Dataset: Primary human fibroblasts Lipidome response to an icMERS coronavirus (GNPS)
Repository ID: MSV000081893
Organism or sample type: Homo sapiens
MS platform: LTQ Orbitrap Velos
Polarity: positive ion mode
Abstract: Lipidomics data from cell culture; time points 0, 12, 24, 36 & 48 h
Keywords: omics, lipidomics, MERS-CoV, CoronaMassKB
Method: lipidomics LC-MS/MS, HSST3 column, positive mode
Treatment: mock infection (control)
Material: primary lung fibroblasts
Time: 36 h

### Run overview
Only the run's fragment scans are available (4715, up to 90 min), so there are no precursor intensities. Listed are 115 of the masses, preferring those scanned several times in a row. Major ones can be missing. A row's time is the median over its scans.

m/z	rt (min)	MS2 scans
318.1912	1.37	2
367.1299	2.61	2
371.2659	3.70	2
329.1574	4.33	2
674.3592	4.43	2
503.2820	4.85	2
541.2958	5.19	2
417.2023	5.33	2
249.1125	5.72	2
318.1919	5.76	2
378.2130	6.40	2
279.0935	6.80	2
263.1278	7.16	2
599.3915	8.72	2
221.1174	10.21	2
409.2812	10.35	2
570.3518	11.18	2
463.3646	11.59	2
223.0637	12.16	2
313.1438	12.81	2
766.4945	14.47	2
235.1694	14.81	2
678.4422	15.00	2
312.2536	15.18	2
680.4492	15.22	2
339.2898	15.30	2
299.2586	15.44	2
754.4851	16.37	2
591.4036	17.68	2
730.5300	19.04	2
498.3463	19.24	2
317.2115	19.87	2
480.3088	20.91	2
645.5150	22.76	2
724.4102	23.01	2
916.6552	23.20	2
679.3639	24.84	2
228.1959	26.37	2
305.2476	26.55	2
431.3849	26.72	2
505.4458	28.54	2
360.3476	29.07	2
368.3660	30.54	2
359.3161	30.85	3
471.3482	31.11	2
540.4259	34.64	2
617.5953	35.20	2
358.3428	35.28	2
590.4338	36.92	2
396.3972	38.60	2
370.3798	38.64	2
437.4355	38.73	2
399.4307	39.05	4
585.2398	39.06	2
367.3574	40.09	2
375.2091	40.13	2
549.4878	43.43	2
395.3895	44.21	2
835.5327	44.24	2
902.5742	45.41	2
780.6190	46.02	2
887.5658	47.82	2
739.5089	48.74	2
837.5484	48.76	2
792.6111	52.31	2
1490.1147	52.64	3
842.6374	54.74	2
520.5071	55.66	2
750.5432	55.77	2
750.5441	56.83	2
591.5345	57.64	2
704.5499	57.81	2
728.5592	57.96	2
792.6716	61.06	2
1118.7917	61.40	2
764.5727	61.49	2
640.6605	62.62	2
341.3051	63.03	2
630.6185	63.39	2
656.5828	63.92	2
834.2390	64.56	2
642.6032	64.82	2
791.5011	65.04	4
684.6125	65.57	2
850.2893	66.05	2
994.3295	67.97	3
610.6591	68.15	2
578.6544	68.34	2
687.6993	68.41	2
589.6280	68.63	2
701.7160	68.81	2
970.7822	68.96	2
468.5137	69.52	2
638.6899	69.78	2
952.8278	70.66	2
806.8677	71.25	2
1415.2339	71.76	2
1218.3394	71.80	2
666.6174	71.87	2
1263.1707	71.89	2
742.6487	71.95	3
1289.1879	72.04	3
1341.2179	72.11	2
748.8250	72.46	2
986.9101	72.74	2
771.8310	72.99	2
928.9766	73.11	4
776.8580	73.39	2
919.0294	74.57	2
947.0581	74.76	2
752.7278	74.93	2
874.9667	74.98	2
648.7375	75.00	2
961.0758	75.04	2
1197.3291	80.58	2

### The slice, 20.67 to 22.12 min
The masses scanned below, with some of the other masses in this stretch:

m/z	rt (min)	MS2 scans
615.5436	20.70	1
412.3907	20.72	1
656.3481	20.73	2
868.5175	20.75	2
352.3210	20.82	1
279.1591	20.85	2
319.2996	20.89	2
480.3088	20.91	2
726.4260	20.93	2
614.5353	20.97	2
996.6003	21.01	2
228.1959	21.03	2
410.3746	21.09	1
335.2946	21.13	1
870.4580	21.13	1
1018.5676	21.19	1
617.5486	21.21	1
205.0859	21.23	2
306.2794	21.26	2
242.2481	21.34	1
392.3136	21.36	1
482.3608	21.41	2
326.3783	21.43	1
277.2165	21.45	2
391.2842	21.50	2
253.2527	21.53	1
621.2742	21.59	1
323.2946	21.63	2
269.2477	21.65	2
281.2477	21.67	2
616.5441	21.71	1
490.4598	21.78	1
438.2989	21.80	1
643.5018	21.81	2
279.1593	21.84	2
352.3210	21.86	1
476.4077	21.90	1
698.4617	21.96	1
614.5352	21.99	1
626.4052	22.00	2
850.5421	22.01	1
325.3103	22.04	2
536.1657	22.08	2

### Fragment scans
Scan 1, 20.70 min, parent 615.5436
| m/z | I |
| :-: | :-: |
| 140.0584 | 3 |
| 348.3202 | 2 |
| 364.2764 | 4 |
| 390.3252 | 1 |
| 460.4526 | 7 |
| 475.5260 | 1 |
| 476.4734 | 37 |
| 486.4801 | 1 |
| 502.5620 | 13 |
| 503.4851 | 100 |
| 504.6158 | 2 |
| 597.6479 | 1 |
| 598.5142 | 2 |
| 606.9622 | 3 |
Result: Reads as inorganic or metal-containing ion. This scan alone may not settle the call. Estimated probability 0.78.

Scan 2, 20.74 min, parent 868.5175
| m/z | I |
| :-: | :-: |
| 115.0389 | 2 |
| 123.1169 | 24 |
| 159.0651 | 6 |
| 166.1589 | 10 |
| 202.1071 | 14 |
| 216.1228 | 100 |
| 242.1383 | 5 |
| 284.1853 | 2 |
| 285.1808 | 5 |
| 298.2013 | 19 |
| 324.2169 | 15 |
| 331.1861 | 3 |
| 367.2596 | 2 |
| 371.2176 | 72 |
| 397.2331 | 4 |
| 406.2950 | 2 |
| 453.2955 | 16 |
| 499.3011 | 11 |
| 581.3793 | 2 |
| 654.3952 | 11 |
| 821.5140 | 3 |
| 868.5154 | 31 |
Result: Small ions: 166.1589 C11H20N+, 123.1169 C9H15+.

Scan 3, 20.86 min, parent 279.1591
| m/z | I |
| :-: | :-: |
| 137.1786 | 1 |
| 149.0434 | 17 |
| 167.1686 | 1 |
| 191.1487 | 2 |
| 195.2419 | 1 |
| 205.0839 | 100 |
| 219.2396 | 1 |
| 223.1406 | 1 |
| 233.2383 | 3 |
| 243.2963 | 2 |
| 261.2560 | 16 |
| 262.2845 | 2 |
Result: Composition C16H23O4+; not identified further. This scan alone may not settle the call. Much of the strong signal is not assigned to this ion.

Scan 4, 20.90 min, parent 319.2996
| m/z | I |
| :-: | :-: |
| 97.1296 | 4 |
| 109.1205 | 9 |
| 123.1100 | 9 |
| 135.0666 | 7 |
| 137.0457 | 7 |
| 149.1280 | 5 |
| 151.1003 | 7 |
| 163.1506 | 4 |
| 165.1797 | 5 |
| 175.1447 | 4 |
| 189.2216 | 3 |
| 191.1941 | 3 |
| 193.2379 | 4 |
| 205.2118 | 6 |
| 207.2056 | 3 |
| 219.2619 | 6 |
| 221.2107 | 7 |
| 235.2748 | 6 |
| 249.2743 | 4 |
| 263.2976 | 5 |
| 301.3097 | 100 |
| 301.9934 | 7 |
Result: Composition C22H39O+; not identified further. This scan alone may not settle the call. Much of the strong signal is not assigned to this ion.

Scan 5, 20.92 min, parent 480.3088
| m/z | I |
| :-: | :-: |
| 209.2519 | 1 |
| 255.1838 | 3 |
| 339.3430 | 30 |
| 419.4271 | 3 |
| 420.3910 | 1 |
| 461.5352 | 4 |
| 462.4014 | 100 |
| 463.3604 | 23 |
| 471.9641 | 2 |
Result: Composition C23H47NO7P+; not identified further. This scan alone may not settle the call. Much of the strong signal is not assigned to this ion.

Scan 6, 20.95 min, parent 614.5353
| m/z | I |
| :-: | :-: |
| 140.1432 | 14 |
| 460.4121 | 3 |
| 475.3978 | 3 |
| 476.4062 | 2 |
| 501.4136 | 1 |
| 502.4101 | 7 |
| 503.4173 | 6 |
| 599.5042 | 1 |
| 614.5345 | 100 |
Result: Reads as inorganic or metal-containing ion. This scan alone may not settle the call. Estimated probability 0.78.

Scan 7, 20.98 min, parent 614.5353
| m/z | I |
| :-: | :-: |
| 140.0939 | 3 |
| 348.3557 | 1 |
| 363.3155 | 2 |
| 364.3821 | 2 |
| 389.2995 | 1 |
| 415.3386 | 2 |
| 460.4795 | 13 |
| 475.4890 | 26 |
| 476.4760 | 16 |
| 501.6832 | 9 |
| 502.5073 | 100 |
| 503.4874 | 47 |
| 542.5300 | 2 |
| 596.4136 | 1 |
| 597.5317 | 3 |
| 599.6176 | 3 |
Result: Reads as inorganic or metal-containing ion. This scan alone may not settle the call. Estimated probability 0.78.

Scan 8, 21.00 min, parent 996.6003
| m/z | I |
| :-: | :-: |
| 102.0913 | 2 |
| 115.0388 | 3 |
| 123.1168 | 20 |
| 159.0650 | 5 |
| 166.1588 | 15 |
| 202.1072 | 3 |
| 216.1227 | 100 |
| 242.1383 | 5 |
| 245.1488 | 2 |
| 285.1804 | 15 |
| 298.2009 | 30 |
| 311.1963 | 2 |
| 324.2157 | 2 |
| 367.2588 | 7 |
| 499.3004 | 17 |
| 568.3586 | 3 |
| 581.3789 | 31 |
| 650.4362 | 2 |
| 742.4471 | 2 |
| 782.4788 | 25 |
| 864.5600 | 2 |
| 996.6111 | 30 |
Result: Small ions: 166.1588 C11H20N+, 123.1168 C9H15+.

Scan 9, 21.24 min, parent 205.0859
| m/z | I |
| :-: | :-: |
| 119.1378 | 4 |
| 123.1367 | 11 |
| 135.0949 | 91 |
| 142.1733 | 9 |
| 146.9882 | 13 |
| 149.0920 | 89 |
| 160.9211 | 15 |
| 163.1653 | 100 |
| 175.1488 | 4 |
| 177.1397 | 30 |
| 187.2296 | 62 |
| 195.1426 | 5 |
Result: Composition C12H13O3+; not identified further. This scan alone may not settle the call. Much of the strong signal is not assigned to this ion.

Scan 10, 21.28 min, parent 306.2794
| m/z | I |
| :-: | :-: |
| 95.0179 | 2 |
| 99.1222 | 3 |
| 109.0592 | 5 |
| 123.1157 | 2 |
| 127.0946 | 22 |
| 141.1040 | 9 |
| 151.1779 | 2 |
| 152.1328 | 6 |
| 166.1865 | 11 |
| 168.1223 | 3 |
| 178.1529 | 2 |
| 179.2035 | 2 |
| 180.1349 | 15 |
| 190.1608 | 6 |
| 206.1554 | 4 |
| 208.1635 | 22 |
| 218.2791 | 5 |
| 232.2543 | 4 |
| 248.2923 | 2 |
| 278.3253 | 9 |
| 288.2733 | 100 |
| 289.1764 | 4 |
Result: Tentative composition C20H36NO+.

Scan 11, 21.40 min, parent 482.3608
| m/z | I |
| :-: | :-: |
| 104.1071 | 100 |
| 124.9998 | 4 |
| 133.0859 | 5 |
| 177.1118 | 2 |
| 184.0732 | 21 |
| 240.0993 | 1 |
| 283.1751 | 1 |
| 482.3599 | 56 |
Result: Likely the lipid LPC O-16:0 (C24H52NO6P, [M+H]+). Estimated probability 0.83.
Assigned peaks: m/z 104.1071 C5H14NO+; m/z 124.9998 C2H6O4P+; m/z 184.0732 C5H15NO4P+; m/z 482.3599 C24H53NO6P+ precursor

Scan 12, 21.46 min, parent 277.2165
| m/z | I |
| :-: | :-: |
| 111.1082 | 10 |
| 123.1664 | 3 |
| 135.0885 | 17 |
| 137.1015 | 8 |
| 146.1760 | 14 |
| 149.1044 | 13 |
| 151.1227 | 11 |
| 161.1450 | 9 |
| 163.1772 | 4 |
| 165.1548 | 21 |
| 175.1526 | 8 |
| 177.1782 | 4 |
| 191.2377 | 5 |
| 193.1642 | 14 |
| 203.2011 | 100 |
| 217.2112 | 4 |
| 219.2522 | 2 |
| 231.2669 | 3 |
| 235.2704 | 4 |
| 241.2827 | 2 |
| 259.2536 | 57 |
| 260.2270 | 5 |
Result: Tentative composition C18H29O2+. Much of the strong signal is not assigned to this ion.

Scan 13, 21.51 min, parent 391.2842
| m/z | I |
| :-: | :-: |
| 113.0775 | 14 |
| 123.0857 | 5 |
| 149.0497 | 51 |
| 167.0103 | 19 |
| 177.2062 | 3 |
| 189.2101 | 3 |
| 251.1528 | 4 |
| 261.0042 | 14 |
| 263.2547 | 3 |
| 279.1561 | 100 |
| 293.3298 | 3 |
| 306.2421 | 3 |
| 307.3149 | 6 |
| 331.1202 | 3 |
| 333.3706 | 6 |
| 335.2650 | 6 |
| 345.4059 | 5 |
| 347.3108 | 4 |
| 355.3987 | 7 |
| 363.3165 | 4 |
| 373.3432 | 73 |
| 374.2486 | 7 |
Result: Tentative composition C24H39O4+. Much of the strong signal is not assigned to this ion.

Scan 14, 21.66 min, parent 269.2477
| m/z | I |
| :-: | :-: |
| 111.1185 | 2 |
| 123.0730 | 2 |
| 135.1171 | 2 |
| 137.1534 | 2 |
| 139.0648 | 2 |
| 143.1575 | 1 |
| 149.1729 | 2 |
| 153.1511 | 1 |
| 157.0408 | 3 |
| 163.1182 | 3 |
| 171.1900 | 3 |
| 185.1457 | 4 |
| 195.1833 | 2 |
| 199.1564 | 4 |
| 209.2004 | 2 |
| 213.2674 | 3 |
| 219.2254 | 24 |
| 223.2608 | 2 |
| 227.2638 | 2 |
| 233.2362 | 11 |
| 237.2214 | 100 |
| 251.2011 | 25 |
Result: A weak lead: FA 16:1 methyl ester, C17H32O2, [M+H]+. Estimated probability 0.58.
Assigned peaks: m/z 237.2214 C16H29O+ loss of CH4O

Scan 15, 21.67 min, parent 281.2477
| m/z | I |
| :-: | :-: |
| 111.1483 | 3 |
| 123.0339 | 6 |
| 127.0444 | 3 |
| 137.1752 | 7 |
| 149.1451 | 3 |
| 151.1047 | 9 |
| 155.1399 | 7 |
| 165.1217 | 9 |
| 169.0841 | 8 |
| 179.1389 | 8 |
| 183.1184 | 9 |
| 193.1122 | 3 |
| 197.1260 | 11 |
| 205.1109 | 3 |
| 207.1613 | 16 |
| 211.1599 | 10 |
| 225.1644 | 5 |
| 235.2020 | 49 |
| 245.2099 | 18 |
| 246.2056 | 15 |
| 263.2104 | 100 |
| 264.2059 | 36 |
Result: Composition C18H33O2+; not identified further. This scan alone may not settle the call. Much of the strong signal is not assigned to this ion.

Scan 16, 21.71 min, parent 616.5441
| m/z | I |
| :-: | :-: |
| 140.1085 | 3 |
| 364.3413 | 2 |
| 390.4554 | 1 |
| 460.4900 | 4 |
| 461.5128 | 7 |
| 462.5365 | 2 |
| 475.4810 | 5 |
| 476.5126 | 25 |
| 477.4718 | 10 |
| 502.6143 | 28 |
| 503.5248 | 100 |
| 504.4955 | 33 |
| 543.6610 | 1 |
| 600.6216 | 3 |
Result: Reads as inorganic or metal-containing ion. This scan alone may not settle the call. Estimated probability 0.78.

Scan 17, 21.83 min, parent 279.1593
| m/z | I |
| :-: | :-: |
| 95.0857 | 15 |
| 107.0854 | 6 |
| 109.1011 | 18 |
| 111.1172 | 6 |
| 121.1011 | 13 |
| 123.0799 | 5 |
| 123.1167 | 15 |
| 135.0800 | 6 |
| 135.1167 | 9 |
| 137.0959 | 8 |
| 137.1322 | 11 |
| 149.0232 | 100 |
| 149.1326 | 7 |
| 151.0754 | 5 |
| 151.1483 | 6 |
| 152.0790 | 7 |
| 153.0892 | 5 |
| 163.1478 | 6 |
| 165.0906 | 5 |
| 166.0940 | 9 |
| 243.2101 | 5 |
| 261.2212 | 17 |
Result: C16H23O4+; most likely C16H22O4 as [M+H]+. No structure assigned. Estimated probability 0.97.
Ranked candidates for C16H22O4 [M+H]+: Dibutyl phthalate, CCCCOC(=O)c1ccccc1C(=O)OCCCC, p=0.20; Diisobutyl phthalate, CC(C)COC(=O)c1ccccc1C(=O)OCC(C)C, p=0.11; MEHP, CCCCC(CC)COC(=O)c1ccccc1C(=O)O, p=0.06; Octyl hydrogen phthalate, CCCCCCCCOC(=O)c1ccccc1C(=O)O, p=0.04; none of these, p=0.59
Assigned peaks: m/z 95.0857 C7H11+; m/z 107.0854 C8H11+; m/z 109.1011 C8H13+; m/z 111.1172 C8H15+; m/z 121.1011 C9H13+; m/z 123.0799 C8H11O+; m/z 123.1167 C9H15+; m/z 135.0800 C9H11O+; m/z 135.1167 C10H15+; m/z 137.0959 C9H13O+; m/z 137.1322 C10H17+; m/z 149.0232 C8H5O3+; m/z 149.1326 C11H17+; m/z 151.0754 C9H11O2+; m/z 151.1483 C11H19+; m/z 163.1478 C12H19+; m/z 165.0906 C10H13O2+

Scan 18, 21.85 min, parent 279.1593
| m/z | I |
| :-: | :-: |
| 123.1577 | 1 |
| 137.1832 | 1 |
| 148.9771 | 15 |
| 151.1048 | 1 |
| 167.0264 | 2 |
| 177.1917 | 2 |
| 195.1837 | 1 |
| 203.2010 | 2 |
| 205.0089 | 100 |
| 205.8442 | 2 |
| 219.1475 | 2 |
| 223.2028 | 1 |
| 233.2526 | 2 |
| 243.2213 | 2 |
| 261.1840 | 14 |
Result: Composition C16H23O4+; not identified further. This scan alone may not settle the call. Much of the strong signal is not assigned to this ion.

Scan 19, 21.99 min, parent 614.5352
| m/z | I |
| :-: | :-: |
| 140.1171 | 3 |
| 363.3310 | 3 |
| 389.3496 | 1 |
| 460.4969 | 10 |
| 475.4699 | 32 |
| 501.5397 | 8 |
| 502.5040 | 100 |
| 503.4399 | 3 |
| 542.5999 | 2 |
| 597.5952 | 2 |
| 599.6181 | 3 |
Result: Tentative composition C36H72NO6+. This scan alone may not settle the call.

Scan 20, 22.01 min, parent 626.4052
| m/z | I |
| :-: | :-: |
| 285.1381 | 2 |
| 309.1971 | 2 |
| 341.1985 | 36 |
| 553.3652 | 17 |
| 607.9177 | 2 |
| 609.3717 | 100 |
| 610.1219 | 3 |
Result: Composition C37H56NO7+; not identified further. This scan alone may not settle the call.

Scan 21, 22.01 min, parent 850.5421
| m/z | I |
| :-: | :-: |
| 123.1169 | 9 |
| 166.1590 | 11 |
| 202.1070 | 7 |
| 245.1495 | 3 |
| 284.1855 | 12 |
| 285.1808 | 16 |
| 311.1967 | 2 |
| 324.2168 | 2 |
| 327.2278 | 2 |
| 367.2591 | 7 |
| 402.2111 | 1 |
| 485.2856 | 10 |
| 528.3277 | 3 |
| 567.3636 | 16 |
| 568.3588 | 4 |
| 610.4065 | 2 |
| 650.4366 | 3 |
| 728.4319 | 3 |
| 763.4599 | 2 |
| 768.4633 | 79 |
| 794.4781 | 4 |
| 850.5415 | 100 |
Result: Small ions: 166.1590 C11H20N+, 123.1169 C9H15+.

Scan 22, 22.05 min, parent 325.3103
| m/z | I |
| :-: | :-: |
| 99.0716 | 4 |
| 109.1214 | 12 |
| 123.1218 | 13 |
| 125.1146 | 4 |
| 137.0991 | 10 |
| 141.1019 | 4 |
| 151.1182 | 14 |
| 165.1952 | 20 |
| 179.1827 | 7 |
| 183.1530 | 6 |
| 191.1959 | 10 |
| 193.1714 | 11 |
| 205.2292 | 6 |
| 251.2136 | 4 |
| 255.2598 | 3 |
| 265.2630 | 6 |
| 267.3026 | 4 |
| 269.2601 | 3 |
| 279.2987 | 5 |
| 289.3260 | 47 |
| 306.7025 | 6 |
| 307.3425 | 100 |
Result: Composition C21H41O2+; not identified further. This scan alone may not settle the call. Much of the strong signal is not assigned to this ion.

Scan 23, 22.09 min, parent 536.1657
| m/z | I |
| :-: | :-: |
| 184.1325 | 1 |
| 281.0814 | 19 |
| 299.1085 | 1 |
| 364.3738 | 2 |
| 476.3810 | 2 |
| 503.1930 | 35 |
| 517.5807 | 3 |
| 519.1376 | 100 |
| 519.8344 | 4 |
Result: Reads as siloxane background ion. This scan alone may not settle the call. Estimated probability 0.93.

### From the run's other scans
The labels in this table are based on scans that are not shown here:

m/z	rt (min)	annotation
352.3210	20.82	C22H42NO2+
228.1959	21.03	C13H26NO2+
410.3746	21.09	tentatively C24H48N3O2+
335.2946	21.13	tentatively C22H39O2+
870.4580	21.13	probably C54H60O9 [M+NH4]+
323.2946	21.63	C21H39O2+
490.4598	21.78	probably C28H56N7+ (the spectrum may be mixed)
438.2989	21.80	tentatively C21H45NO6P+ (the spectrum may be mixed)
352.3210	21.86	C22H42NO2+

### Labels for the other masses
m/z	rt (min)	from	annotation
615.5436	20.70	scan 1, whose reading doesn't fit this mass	unassigned
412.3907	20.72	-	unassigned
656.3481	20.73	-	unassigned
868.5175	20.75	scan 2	unassigned
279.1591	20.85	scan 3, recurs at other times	probably C16H23O4+ (the spectrum may be mixed) (perhaps background, or a peak's tail)
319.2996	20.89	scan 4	probably C22H39O+ (the spectrum may be mixed)
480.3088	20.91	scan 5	probably C23H47NO7P+ (the spectrum may be mixed)
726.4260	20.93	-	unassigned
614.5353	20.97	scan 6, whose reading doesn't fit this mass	unassigned
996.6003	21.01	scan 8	unassigned
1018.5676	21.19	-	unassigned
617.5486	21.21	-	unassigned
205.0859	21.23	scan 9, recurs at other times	probably C12H13O3+ (the spectrum may be mixed) (perhaps background, or a peak's tail)
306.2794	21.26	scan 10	tentatively C20H36NO+
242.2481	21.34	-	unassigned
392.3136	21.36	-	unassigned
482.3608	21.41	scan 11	likely LPC O-16:0, C24H52NO6P [M+H]+
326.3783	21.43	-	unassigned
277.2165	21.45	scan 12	tentatively C18H29O2+ (the spectrum may be mixed)
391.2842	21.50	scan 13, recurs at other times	tentatively C24H39O4+ (the spectrum may be mixed) (perhaps background, or a peak's tail)
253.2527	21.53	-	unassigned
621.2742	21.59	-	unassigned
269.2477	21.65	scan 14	tentatively FA 16:1 methyl ester, C17H32O2 [M+H]+
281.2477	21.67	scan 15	probably C18H33O2+ (the spectrum may be mixed)
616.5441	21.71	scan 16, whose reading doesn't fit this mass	unassigned
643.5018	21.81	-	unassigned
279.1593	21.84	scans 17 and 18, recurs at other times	probably C16H22O4 [M+H]+ (perhaps background, or a peak's tail)
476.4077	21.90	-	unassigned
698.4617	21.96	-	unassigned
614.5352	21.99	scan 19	tentatively C36H72NO6+
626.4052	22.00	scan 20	probably C37H56NO7+
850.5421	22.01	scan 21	unassigned
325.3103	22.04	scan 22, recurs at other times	probably C21H41O2+ (the spectrum may be mixed) (perhaps background, or a peak's tail)
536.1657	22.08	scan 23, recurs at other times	probably a siloxane background ion (perhaps background, or a peak's tail)